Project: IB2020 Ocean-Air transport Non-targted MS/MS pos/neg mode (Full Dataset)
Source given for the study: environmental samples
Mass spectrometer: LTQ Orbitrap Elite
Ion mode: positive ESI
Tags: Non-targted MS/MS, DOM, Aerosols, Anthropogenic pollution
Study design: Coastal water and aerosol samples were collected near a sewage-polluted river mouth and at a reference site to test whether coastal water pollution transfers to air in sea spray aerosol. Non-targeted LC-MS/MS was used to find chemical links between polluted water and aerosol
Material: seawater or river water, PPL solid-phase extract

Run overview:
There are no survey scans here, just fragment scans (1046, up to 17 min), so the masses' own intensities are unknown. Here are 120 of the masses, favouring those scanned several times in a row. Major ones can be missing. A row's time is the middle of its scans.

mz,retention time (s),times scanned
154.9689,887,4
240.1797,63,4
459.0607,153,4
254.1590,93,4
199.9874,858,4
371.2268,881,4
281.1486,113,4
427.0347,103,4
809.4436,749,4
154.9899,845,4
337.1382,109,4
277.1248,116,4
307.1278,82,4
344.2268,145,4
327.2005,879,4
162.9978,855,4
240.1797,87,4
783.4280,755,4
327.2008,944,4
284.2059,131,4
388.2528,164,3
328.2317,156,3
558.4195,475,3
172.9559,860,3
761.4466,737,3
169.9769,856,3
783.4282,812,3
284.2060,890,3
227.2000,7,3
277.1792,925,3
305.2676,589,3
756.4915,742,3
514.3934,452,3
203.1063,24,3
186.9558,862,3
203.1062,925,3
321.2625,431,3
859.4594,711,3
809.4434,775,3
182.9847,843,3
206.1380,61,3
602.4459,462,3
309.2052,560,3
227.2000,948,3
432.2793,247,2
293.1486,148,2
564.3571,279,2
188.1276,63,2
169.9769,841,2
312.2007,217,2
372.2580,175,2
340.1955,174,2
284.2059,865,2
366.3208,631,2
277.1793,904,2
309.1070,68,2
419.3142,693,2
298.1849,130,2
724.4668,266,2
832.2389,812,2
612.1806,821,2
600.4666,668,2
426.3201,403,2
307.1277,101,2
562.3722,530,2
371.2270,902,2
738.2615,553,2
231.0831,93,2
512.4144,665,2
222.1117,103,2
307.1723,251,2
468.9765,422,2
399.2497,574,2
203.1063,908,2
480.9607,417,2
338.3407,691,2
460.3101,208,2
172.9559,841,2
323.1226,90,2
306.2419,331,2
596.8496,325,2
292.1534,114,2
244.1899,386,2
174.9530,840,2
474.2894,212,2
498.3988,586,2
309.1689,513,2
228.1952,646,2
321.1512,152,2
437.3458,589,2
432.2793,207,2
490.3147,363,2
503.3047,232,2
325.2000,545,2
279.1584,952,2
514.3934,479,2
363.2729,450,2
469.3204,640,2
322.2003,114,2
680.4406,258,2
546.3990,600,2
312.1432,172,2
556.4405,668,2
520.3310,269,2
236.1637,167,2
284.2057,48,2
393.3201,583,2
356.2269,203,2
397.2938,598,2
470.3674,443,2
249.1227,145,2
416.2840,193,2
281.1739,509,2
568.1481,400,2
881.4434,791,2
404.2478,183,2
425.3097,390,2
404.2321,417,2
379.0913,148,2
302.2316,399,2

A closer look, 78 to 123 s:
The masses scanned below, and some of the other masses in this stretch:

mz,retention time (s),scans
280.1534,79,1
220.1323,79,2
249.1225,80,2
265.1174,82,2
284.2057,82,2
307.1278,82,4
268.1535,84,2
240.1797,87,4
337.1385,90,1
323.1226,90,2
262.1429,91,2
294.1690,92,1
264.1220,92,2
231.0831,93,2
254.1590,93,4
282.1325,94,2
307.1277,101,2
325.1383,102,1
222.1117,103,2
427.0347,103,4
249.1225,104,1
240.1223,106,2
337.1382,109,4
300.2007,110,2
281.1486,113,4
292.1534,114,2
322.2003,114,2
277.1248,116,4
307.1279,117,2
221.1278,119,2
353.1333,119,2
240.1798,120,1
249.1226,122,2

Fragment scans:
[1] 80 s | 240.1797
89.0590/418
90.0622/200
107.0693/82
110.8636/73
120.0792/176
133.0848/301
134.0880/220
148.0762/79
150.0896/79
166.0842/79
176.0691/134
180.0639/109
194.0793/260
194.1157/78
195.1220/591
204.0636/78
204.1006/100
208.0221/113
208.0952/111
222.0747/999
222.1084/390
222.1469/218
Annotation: Composition C10H26NO5+; not identified further. This scan alone may not settle the call.

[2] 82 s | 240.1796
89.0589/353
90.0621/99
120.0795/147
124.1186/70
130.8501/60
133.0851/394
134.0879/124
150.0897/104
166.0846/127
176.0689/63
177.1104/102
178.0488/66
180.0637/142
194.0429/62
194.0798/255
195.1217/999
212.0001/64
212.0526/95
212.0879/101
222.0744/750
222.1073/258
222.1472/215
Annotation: [M+NH4]+ of C10H22O5; best candidate, uncertain: 3,6,9,12-Tetraoxatetradecan-1-ol, CCOCCOCCOCCOCCO.

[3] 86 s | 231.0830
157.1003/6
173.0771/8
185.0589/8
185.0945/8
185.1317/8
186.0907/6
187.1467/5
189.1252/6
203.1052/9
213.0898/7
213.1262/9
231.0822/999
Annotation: Tentative composition C8H16NaO6+. This scan alone may not settle the call.

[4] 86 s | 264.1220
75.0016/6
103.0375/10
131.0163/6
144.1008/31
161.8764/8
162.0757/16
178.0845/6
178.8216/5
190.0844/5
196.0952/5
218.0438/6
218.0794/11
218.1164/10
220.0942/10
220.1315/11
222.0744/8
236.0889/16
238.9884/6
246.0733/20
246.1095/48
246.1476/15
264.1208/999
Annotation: Tentative composition C14H18NO4+.

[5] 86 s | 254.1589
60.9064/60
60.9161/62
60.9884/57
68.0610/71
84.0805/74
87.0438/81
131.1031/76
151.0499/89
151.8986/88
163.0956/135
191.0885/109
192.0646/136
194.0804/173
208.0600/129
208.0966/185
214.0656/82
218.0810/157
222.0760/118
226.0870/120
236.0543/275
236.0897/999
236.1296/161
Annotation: Composition C10H24NO6+; not identified further. This scan alone may not settle the call.

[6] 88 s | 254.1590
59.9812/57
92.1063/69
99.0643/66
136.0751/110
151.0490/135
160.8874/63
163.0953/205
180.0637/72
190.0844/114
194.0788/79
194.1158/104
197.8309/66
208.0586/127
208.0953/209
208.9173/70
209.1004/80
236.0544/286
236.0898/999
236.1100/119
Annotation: Composition C10H24NO6+; not identified further. This scan alone may not settle the call.

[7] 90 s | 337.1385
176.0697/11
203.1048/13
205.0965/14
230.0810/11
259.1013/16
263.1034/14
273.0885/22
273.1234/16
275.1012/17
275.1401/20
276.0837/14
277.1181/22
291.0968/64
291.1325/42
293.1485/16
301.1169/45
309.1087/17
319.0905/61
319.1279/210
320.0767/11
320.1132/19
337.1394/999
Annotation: Losses from the precursor: 2 H2O to 301.1169, CH2O2 to 291.1325.

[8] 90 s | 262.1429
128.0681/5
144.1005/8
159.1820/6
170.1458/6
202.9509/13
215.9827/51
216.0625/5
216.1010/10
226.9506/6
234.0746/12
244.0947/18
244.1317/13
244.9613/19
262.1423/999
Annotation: Tentative composition C15H20NO3+. This scan alone may not settle the call.

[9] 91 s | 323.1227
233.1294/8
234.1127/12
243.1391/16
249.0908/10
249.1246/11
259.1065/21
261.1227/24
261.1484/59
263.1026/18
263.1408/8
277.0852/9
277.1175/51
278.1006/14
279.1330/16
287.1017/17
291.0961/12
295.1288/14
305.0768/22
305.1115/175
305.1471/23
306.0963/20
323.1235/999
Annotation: Losses from the precursor: H2O to 305.1115, CH2O2 + H2O to 259.1065.

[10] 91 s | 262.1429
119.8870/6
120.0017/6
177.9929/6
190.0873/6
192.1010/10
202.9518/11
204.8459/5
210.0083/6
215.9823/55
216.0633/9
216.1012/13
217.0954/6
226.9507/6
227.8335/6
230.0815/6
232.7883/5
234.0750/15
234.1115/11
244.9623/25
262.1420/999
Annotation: Tentative composition C15H20NO3+. This scan alone may not settle the call.

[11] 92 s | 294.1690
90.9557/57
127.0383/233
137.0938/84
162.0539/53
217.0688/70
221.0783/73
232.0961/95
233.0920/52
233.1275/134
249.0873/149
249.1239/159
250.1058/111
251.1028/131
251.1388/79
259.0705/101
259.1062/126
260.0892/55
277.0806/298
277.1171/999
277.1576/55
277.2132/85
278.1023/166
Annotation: Likely metal adduct ion. This scan alone may not settle the call.

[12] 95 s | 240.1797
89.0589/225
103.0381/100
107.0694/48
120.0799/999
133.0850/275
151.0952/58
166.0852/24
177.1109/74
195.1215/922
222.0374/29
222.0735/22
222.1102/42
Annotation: Composition C10H26NO5+; not identified further. Likely class: Organooxygen compounds. This scan alone may not settle the call.
Assigned peaks: 89.0589 C4H9O2+ | 103.0381 C4H7O3+ | 107.0694 C4H11O3+ | 151.0952 C6H15O4+ (loss of C4H11NO) | 177.1109 C8H17O4+ | 195.1215 C8H19O5+ (loss of C2H7N)

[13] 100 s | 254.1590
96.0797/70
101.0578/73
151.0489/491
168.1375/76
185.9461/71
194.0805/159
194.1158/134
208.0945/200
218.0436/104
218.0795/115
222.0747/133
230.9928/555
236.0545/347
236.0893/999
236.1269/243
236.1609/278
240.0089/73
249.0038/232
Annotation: Composition C10H24NO6+; not identified further. This scan alone may not settle the call.

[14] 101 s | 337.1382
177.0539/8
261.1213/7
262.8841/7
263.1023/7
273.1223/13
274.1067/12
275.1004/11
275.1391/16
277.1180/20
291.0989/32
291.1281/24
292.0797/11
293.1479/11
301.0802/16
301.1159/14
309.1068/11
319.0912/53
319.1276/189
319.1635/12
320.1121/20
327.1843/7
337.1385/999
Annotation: Tentative composition C16H21N2O6+.
Assigned peaks: 177.0539 C10H9O3+ | 273.1223 C15H17N2O3+ (loss of CH2O2 + H2O) | 275.1004 C14H15N2O4+ (loss of C2H6O2) | 292.0797 C14H14NO6+ (loss of C2H7N) | 293.1479 C15H21N2O4+ (loss of CO2) | 301.1159 C16H17N2O4+ (loss of 2 H2O) | 309.1068 C14H17N2O6+ (loss of C2H4) | 319.1276 C16H19N2O5+ (loss of H2O) | 337.1385 precursor

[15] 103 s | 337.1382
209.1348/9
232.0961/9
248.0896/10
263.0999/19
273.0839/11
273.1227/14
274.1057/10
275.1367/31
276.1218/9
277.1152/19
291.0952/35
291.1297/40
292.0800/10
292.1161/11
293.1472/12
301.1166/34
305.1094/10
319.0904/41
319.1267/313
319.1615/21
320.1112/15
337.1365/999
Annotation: Tentative composition C16H21N2O6+.
Assigned peaks: 263.0999 C13H15N2O4+ (loss of C3H6O2) | 275.1367 C15H19N2O3+ (loss of CH2O3) | 291.0952 C14H15N2O5+ (loss of C2H6O) | 301.1166 C16H17N2O4+ (loss of 2 H2O) | 319.1267 C16H19N2O5+ (loss of H2O) | 320.1112 C16H18NO6+ (loss of NH3) | 337.1365 precursor

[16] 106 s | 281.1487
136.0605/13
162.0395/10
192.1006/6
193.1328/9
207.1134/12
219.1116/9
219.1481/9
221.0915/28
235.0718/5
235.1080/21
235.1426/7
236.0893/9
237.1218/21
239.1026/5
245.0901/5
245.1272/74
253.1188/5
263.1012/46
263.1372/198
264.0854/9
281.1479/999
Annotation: Composition C14H21N2O4+; not identified further. This scan alone may not settle the call.
Assigned peaks: 193.1328 C11H17N2O+ (loss of C3H4O3) | 219.1116 C12H15N2O2+ (loss of C2H6O2) | 219.1481 C13H19N2O+ (loss of CH2O3) | 221.0915 C11H13N2O3+ (loss of C3H8O) | 236.0893 C12H14NO4+ (loss of C2H7N) | 237.1218 C12H17N2O3+ (loss of C2H4O) | 245.1272 C14H17N2O2+ (loss of 2 H2O) | 263.1372 C14H19N2O3+ (loss of H2O) | 281.1479 precursor

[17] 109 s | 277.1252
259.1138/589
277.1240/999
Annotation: Likely formula C10H22O7 ([M+Na]+, ion C10H22NaO7+). This scan alone may not settle the call.
Assigned peaks: 259.1138 C10H20NaO6+ (loss of H2O) | 277.1240 precursor

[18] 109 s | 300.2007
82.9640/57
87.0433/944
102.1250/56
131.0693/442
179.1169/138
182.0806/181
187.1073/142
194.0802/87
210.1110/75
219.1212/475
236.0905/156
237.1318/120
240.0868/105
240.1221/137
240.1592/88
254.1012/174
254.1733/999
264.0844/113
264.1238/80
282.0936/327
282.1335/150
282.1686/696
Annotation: Tentative composition C12H30NO7+. This scan alone may not settle the call.

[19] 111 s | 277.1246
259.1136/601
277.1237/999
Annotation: Likely formula C10H22O7 ([M+Na]+, ion C10H22NaO7+). This scan alone may not settle the call.
Assigned peaks: 259.1136 C10H20NaO6+ (loss of H2O) | 277.1237 precursor

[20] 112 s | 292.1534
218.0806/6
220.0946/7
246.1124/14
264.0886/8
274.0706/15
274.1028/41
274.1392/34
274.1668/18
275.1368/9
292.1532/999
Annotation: Tentative composition C16H22NO4+. This scan alone may not settle the call.

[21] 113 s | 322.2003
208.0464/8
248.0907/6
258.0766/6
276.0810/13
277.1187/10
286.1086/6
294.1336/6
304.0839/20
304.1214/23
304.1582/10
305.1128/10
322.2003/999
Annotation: Tentative composition C18H28NO4+. This scan alone may not settle the call.

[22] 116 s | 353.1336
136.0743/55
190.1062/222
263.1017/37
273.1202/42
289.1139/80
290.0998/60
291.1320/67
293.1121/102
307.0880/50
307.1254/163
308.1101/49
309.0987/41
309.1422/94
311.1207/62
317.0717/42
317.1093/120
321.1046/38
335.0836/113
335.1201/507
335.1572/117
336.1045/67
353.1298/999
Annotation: Tentative composition C16H21N2O7+. This spectrum alone may not be enough to confirm it.

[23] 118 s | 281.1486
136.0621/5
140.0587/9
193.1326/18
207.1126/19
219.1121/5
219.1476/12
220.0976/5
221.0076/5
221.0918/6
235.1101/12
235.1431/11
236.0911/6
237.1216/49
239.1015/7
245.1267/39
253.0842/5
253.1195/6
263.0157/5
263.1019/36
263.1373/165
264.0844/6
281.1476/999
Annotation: Composition C14H21N2O4+; not identified further. This scan alone may not settle the call.
Possible structures for C14H20N2O4 [M+H]+ (probability): NCCCC(NC(Cc1ccccc1)C(=O)O)C(=O)O: 13% | 2,5-bis(propylamino)terephthalic acid, CCCNc1cc(C(=O)O)c(NCCC)cc1C(=O)O: 7% | other: 80%
Assigned peaks: 193.1326 C11H17N2O+ (loss of C3H4O3) | 219.1476 C13H19N2O+ (loss of CH2O3) | 235.1431 C13H19N2O2+ (loss of CH2O2) | 237.1216 C12H17N2O3+ (loss of C2H4O) | 239.1015 C11H15N2O4+ (loss of C3H6) | 245.1267 C14H17N2O2+ (loss of 2 H2O) | 263.1373 C14H19N2O3+ (loss of H2O) | 281.1476 precursor

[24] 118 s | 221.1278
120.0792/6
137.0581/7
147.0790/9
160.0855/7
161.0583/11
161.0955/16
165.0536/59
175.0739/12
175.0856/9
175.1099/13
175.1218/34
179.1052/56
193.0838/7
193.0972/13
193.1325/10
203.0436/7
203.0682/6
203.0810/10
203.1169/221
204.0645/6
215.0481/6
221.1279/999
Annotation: Likely formula C12H16N2O2 ([M+H]+, ion C12H17N2O2+).
Possible structures for C12H16N2O2 [M+H]+ (probability): 4-(5,6,7,8-tetrahydro-1,8-naphthyridin-2-yl)butanoic acid, O=C(O)CCCc1ccc2c(n1)NCCC2: 15% | other: 85%
Assigned peaks: 147.0790 C10H11O+ (loss of C2H6N2O) | 161.0583 C10H9O2+ (loss of C2H8N2) | 161.0955 C11H13O+ (loss of CH4N2O) | 175.0739 C11H11O2+ (loss of CH6N2) | 175.1218 C11H15N2+ (loss of CH2O2) | 179.1052 C11H15O2+ (loss of CH2N2) | 193.1325 C11H17N2O+ (loss of CO) | 203.1169 C12H15N2O+ (loss of H2O) | 221.1279 precursor

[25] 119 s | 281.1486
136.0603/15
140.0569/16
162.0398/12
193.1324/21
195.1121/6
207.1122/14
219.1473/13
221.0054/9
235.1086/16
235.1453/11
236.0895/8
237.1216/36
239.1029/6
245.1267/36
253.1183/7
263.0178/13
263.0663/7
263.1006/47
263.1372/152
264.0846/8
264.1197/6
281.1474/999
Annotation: Composition C14H21N2O4+; not identified further. This scan alone may not settle the call.
Assigned peaks: 136.0603 C4H10NO4+ | 140.0569 C6H8N2O2+• | 193.1324 C11H17N2O+ (loss of C3H4O3) | 195.1121 C10H15N2O2+ (loss of C4H6O2) | 207.1122 C11H15N2O2+ (loss of C3H6O2) | 219.1473 C13H19N2O+ (loss of CH2O3) | 236.0895 C12H14NO4+ (loss of C2H7N) | 237.1216 C12H17N2O3+ (loss of C2H4O) | 245.1267 C14H17N2O2+ (loss of 2 H2O) | 263.1372 C14H19N2O3+ (loss of H2O) | 281.1474 precursor

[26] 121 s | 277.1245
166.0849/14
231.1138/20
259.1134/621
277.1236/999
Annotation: Tentative composition C10H22NaO7+. This scan alone may not settle the call.
Assigned peaks: 259.1134 C10H20NaO6+ (loss of H2O) | 277.1236 precursor

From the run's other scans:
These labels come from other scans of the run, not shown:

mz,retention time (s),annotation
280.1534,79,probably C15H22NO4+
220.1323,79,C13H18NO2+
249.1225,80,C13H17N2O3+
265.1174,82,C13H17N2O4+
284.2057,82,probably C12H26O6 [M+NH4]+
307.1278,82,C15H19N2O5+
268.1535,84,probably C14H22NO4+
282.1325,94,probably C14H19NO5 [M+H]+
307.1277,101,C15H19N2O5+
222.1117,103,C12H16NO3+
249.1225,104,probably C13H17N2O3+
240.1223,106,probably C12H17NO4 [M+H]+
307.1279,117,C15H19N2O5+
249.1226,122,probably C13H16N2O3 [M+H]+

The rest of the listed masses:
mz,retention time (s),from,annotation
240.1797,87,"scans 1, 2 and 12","tentatively 3,6,9,12-Tetraoxatetradecan-1-ol, C10H22O5 [M+NH4]+, usually a lab contaminant"
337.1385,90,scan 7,unassigned
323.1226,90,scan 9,unassigned
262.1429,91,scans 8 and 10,tentatively C15H20NO3+
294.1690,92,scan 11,probably a metal adduct ion
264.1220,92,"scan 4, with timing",probably [M+H-H2O]+ of the molecule that gives 282.1325 (C14H19NO5)
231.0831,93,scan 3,tentatively C8H16NaO6+
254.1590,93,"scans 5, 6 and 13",probably C10H24NO6+
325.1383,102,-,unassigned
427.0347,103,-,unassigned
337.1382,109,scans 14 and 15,tentatively C16H21N2O6+
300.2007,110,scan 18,"tentatively C12H30NO7+, in a PEG-type series, so probably a contaminant"
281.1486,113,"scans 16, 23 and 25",probably C14H21N2O4+
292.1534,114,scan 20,tentatively C16H22NO4+
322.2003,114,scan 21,tentatively C18H28NO4+
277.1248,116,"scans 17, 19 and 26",probably C10H22O7 [M+Na]+
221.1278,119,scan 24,probably C12H16N2O2 [M+H]+
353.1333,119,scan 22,tentatively C16H21N2O7+
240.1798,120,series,"likely an ethoxylated polymer, in a series with steps of C2H4O"

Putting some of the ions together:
- At 94 s, 2 masses probably come from one molecule, C14H19NO5: 282.1325 [M+H]+ and 264.1220 [M+H-H2O]+.